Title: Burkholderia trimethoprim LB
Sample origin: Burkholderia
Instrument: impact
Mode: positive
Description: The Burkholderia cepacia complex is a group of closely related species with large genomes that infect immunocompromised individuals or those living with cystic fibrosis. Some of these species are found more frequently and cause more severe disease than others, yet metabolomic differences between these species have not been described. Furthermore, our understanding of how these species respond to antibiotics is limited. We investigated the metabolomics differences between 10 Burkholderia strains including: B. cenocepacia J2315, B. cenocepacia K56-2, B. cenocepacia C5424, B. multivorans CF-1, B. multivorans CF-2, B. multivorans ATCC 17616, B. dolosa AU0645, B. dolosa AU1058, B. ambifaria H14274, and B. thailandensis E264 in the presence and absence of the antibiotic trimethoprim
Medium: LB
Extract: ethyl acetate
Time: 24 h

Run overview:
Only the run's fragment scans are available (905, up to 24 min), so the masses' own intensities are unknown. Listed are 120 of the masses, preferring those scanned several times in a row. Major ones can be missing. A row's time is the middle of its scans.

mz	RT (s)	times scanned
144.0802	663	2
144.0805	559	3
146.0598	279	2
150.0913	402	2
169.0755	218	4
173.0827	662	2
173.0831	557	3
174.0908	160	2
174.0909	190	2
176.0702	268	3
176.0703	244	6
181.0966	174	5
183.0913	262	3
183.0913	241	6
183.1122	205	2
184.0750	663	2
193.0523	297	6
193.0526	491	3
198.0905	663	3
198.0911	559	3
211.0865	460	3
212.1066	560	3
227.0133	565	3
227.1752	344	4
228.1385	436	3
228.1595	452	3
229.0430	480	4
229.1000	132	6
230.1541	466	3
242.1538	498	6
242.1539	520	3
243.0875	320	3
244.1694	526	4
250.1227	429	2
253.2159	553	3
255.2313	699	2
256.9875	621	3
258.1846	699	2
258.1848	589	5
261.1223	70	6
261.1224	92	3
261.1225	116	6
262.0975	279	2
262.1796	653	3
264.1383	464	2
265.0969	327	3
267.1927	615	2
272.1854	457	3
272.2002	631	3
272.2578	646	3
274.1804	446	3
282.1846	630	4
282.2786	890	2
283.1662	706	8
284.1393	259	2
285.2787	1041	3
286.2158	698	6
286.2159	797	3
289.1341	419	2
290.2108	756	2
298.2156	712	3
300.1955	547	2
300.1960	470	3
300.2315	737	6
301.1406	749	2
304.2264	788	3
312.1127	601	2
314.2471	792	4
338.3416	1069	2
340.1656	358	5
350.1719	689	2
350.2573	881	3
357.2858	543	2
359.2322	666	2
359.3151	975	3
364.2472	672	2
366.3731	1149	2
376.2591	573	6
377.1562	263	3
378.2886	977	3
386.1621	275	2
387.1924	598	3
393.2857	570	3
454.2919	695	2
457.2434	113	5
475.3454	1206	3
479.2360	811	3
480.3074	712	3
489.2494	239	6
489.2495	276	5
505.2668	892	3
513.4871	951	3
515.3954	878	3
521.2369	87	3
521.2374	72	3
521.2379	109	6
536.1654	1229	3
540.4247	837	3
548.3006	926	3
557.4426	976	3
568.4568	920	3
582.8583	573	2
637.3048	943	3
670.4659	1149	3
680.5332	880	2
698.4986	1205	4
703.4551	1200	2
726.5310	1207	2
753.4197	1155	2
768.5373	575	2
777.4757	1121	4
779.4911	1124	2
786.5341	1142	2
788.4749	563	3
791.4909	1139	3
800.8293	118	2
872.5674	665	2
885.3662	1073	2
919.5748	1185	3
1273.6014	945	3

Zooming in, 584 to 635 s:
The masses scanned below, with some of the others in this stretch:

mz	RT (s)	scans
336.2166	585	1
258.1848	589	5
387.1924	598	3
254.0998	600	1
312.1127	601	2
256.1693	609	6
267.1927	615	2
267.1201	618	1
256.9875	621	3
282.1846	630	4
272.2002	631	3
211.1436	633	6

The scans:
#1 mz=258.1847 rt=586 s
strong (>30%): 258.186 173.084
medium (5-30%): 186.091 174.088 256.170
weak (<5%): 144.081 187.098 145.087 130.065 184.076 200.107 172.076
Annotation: Likely HMHQ, CCCCCCCc1[nH]c2ccccc2c(=O)c1C (C17H23NO, [M+H]+).
Ranked candidates for C17H23NO [M+H]+: HMHQ, CCCCCCCc1[nH]c2ccccc2c(=O)c1C 0.83; something else 0.17
Peak assignments: 144.081: C10H10N+; 173.084: C11H11NO+•; 186.091: C12H12NO+ (*CCc1[nH]c2ccccc2c(=O)c1C); 258.186: precursor

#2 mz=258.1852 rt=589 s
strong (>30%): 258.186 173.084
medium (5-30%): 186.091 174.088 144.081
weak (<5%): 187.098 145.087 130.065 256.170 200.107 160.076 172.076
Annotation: Likely HMHQ, CCCCCCCc1[nH]c2ccccc2c(=O)c1C (C17H23NO, [M+H]+).
Ranked candidates for C17H23NO [M+H]+: HMHQ, CCCCCCCc1[nH]c2ccccc2c(=O)c1C 0.83; something else 0.17
Peak assignments: 130.065: C9H8N+; 144.081: C10H10N+; 173.084: C11H11NO+•; 186.091: C12H12NO+ (*CCc1[nH]c2ccccc2c(=O)c1C); 258.186: precursor

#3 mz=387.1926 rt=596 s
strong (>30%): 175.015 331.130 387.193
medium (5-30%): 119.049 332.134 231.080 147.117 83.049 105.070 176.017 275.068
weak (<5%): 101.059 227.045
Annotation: Ion formula probably C19H32O6P+.
Ranked candidates for C19H31O6P [M+H]+: CC(C)(C)c1ccc(OP2(=O)OCC(CO)(CO)CO2)c(C(C)(C)C)c1 (in silico) 0.18; something else 0.82
Peak assignments: 83.049: C5H7O+; 101.059: C5H9O2+; 105.070: C8H9+; 119.049: C8H7O+; 147.117: C11H15+; 175.015: C6H8O4P+; 227.045: C10H12O4P+; 275.068: C11H16O6P+; 331.130: C15H24O6P+ loss of C4H8; 387.193: precursor

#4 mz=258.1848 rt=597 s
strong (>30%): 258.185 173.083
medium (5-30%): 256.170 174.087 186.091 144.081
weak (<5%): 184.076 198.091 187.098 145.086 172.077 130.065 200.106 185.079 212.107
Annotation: Likely HMHQ, CCCCCCCc1[nH]c2ccccc2c(=O)c1C (C17H23NO, [M+H]+). Likely class: Quinolines and derivatives.
Ranked candidates for C17H23NO [M+H]+: HMHQ, CCCCCCCc1[nH]c2ccccc2c(=O)c1C 0.81; something else 0.19
Peak assignments: 144.081: C10H10N+; 173.083: C11H11NO+•; 186.091: C12H12NO+ (*CCc1[nH]c2ccccc2c(=O)c1C); 258.185: precursor

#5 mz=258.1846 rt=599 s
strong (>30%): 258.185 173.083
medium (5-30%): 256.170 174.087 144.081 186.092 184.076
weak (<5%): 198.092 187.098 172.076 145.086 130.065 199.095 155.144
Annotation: Likely HMHQ, CCCCCCCc1[nH]c2ccccc2c(=O)c1C (C17H23NO, [M+H]+). Likely class: Quinolines and derivatives.
Ranked candidates for C17H23NO [M+H]+: HMHQ, CCCCCCCc1[nH]c2ccccc2c(=O)c1C 0.81; something else 0.19
Peak assignments: 144.081: C10H10N+; 172.076: C11H10NO+ (*Cc1[nH]c2ccccc2c(=O)c1C); 173.083: C11H11NO+•; 186.092: C12H12NO+ (*CCc1[nH]c2ccccc2c(=O)c1C); 258.185: precursor

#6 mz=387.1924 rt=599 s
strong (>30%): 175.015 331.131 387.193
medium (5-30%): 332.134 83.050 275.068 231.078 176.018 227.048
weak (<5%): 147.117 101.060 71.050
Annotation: Ion formula probably C21H27N2O5+. This scan alone may not settle the call.

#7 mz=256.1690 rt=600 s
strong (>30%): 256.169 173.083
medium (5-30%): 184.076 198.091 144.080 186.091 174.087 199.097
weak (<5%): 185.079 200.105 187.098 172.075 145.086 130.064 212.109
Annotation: Candidate ion formulas, none certain: C17H22NO+, score 0.96. The first would be C17H21NO as [M+H]+. Assuming C17H22NO+: assigned product ions: 198.091 C13H12NO+, 186.091 C12H12NO+, 184.076 C12H10NO+, 172.075 C11H10NO+, 144.080 C10H10N+. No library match.

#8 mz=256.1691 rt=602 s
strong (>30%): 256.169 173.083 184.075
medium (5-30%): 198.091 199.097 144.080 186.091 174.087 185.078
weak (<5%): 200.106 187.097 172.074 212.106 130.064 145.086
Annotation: Mass differences fit C4H8 to 200.106. Candidate ion formulas, none certain: C17H22NO+, score 0.93. The first would be C17H21NO as [M+H]+. Assuming C17H22NO+: fragments: 212.106 C14H14NO+, 198.091 C13H12NO+, 186.091 C12H12NO+, 184.075 C12H10NO+, 144.080 C10H10N+. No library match.

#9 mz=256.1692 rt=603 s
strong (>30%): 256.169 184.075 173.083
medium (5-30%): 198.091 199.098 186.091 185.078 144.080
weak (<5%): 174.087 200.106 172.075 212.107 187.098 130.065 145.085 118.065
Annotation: Candidate ion formulas, none certain: C17H22NO+, score 0.95. The first would be C17H21NO as [M+H]+. Assuming C17H22NO+: assigned ions: 212.107 C14H14NO+, 200.106 C13H14NO+, 198.091 C13H12NO+, 186.091 C12H12NO+, 184.075 C12H10NO+, 172.075 C11H10NO+, 144.080 C10H10N+. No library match.

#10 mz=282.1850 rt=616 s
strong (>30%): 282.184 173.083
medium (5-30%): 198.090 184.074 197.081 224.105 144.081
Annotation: Likely formula C19H23NO ([M+H]+, ion C19H24NO+). This scan alone may not settle the call.
Ranked candidates for C19H23NO [M+H]+: 3-methyl-2-[(1E,3E)-nona-1,3-dienyl]-1H-quinolin-4-one, CCCCCC=CC=Cc1[nH]c2ccccc2c(=O)c1C 0.12; 2-[(2E)-3,7-dimethylocta-2,6-dienyl]-1H-quinolin-4-one, CC(C)=CCCC(C)=CCc1cc(=O)c2ccccc2[nH]1 0.05; CCC=CCCC1CCc2cc(=O)c3ccccc3n2C1 0.04; something else 0.79
Peak assignments: 144.081: C10H10N+; 173.083: C11H11NO+•; 282.184: precursor

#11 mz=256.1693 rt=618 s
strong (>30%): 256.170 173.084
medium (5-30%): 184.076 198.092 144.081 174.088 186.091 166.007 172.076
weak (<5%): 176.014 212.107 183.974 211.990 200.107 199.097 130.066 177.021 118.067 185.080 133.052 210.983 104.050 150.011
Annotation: Ion formula C17H22NO+; adduct and structure open. Likely class: Quinolines and derivatives. This scan alone may not settle the call.
Peak assignments: 130.066: C9H8N+; 144.081: C10H10N+; 172.076: C11H10NO+ loss of C6H12; 173.084: C11H11NO+•; 184.076: C12H10NO+ loss of C5H12; 186.091: C12H12NO+ loss of C5H10; 200.107: C13H14NO+ loss of C4H8; 212.107: C14H14NO+ loss of C3H8; 256.170: precursor

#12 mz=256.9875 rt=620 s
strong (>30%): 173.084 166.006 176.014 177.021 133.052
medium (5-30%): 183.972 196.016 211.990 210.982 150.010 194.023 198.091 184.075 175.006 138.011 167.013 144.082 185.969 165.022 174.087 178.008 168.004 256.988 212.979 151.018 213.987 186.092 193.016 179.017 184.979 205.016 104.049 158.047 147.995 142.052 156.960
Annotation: Likely formula C10H6Cl2N2O2 ([M+H]+, ion C10H7Cl2N2O2+).
Peak assignments: 104.049: C7H6N+; 133.052: C8H7NO+•; 138.011: C7H5ClN+; 150.010: C8H5ClN+; 151.018: C8H6ClN+•; 156.960: C7H3Cl2+; 165.022: C8H6ClN2+ loss of C2HClO2; 166.006: C8H5ClNO+ loss of C2H2ClNO; 167.013: C8H6ClNO+•; 175.006: C9H4ClN2+ loss of CH3ClO2; 176.014: C9H5ClN2+•; 177.021: C9H6ClN2+ loss of CHClO2; 183.972: C8H4Cl2N+ loss of C2H3NO2; 184.979: C8H5Cl2N+•; 193.016: C9H6ClN2O+ loss of CHClO; 194.023: C9H7ClN2O+•; 196.016: C9H7ClNO2+ loss of CClN; 205.016: C10H6ClN2O+ loss of HClO; 210.982: C9H5Cl2N2+ loss of CH2O2; 211.990: C9H6Cl2N2+•; 256.988: precursor

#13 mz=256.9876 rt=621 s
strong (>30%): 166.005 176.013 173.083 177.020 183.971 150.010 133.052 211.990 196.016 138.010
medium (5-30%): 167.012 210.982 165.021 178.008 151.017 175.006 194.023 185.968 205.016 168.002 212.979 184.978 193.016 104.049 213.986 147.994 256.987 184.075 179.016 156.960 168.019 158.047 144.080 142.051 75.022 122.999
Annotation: Likely formula C10H6Cl2N2O2 ([M+H]+, ion C10H7Cl2N2O2+).
Peak assignments: 104.049: C7H6N+; 122.999: C7H4Cl+; 133.052: C8H7NO+•; 138.010: C7H5ClN+; 150.010: C8H5ClN+; 156.960: C7H3Cl2+; 158.047: C9H6N2O+•; 165.021: C8H6ClN2+ loss of C2HClO2; 166.005: C8H5ClNO+ loss of C2H2ClNO; 167.012: C8H6ClNO+•; 175.006: C9H4ClN2+ loss of CH3ClO2; 176.013: C9H5ClN2+•; 177.020: C9H6ClN2+ loss of CHClO2; 183.971: C8H4Cl2N+ loss of C2H3NO2; 193.016: C9H6ClN2O+ loss of CHClO; 196.016: C9H7ClNO2+ loss of CClN; 205.016: C10H6ClN2O+ loss of HClO; 210.982: C9H5Cl2N2+ loss of CH2O2; 211.990: C9H6Cl2N2+•; 256.987: precursor

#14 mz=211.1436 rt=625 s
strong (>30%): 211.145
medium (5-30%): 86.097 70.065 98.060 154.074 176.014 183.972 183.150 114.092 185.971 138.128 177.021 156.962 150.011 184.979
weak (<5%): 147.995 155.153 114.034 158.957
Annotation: [M+H]+ of C11H18N2O2; probably Cyclo(proline-leucine), CC(C)CC1NC(=O)C2CCCN2C1=O or a near isomer. Likely class: Carboxylic acids and derivatives.
Ranked candidates for C11H18N2O2 [M+H]+: Cyclo(proline-leucine), CC(C)CC1NC(=O)C2CCCN2C1=O 0.34; something else 0.66
Peak assignments: 70.065: C4H8N+; 86.097: C5H12N+; 98.060: C5H8NO+; 138.128: C9H16N+ loss of C2H3NO2; 154.074: C7H10N2O2+•; 183.150: C10H19N2O+ loss of CO; 211.145: precursor

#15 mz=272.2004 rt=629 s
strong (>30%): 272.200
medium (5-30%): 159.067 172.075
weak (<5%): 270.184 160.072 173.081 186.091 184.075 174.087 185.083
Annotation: [M+H]+ of C18H25NO; best candidate, uncertain: 2-Nonylquinolin-4(1h)-One, CCCCCCCCCc1cc(=O)c2ccccc2[nH]1.
Ranked candidates for C18H25NO [M+H]+: 2-Nonylquinolin-4(1h)-One, CCCCCCCCCc1cc(=O)c2ccccc2[nH]1 0.58; 3-methyl-2-octyl-1H-quinolin-4-one, CCCCCCCCc1[nH]c2ccccc2c(=O)c1C 0.04; something else 0.38
Peak assignments: 159.067: C10H9NO+•; 172.075: C11H10NO+; 186.091: C12H12NO+ loss of C6H14; 272.200: precursor

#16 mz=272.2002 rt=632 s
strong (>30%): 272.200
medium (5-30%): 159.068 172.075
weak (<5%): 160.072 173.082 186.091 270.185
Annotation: [M+H]+ of C18H25NO; best candidate, uncertain: 2-Nonylquinolin-4(1h)-One, CCCCCCCCCc1cc(=O)c2ccccc2[nH]1.
Ranked candidates for C18H25NO [M+H]+: 2-Nonylquinolin-4(1h)-One, CCCCCCCCCc1cc(=O)c2ccccc2[nH]1 0.57; 3-methyl-2-octyl-1H-quinolin-4-one, CCCCCCCCc1[nH]c2ccccc2c(=O)c1C 0.04; something else 0.39
Peak assignments: 159.068: C10H9NO+•; 172.075: C11H10NO+; 186.091: C12H12NO+ loss of C6H14; 272.200: precursor

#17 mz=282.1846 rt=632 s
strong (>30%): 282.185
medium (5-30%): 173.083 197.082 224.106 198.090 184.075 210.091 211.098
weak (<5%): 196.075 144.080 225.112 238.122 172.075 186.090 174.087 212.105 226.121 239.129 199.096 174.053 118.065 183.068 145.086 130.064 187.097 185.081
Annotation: Candidate ion formulas, none certain: C19H24NO+, score 0.92. The first would be C19H23NO as [M+H]+. Assuming C19H24NO+: fragments: 238.122 C16H16NO+, 226.121 C15H16NO+, 224.106 C15H14NO+, 210.091 C14H12NO+, 198.090 C13H12NO+, 196.075 C13H10NO+, 172.075 C11H10NO+, 144.080 C10H10N+, 118.065 C8H8N+. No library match.

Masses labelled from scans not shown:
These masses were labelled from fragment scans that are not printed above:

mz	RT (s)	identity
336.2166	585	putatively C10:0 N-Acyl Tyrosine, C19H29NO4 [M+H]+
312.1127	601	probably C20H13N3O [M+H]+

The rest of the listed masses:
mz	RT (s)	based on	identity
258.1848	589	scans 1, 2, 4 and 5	likely HMHQ, C17H23NO [M+H]+
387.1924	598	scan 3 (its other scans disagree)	tentatively C19H32O6P+
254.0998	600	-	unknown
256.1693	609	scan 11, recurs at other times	probably C17H22NO+ (perhaps background, or a peak's tail)
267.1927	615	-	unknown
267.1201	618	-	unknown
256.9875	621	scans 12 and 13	probably C10H6Cl2N2O2 [M+H]+
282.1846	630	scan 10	probably C19H23NO [M+H]+
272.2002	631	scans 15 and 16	tentatively 2-Nonylquinolin-4(1h)-One, C18H25NO [M+H]+
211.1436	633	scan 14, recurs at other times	likely Cyclo(proline-leucine) or an isomer, C11H18N2O2 [M+H]+ (perhaps background, or a peak's tail)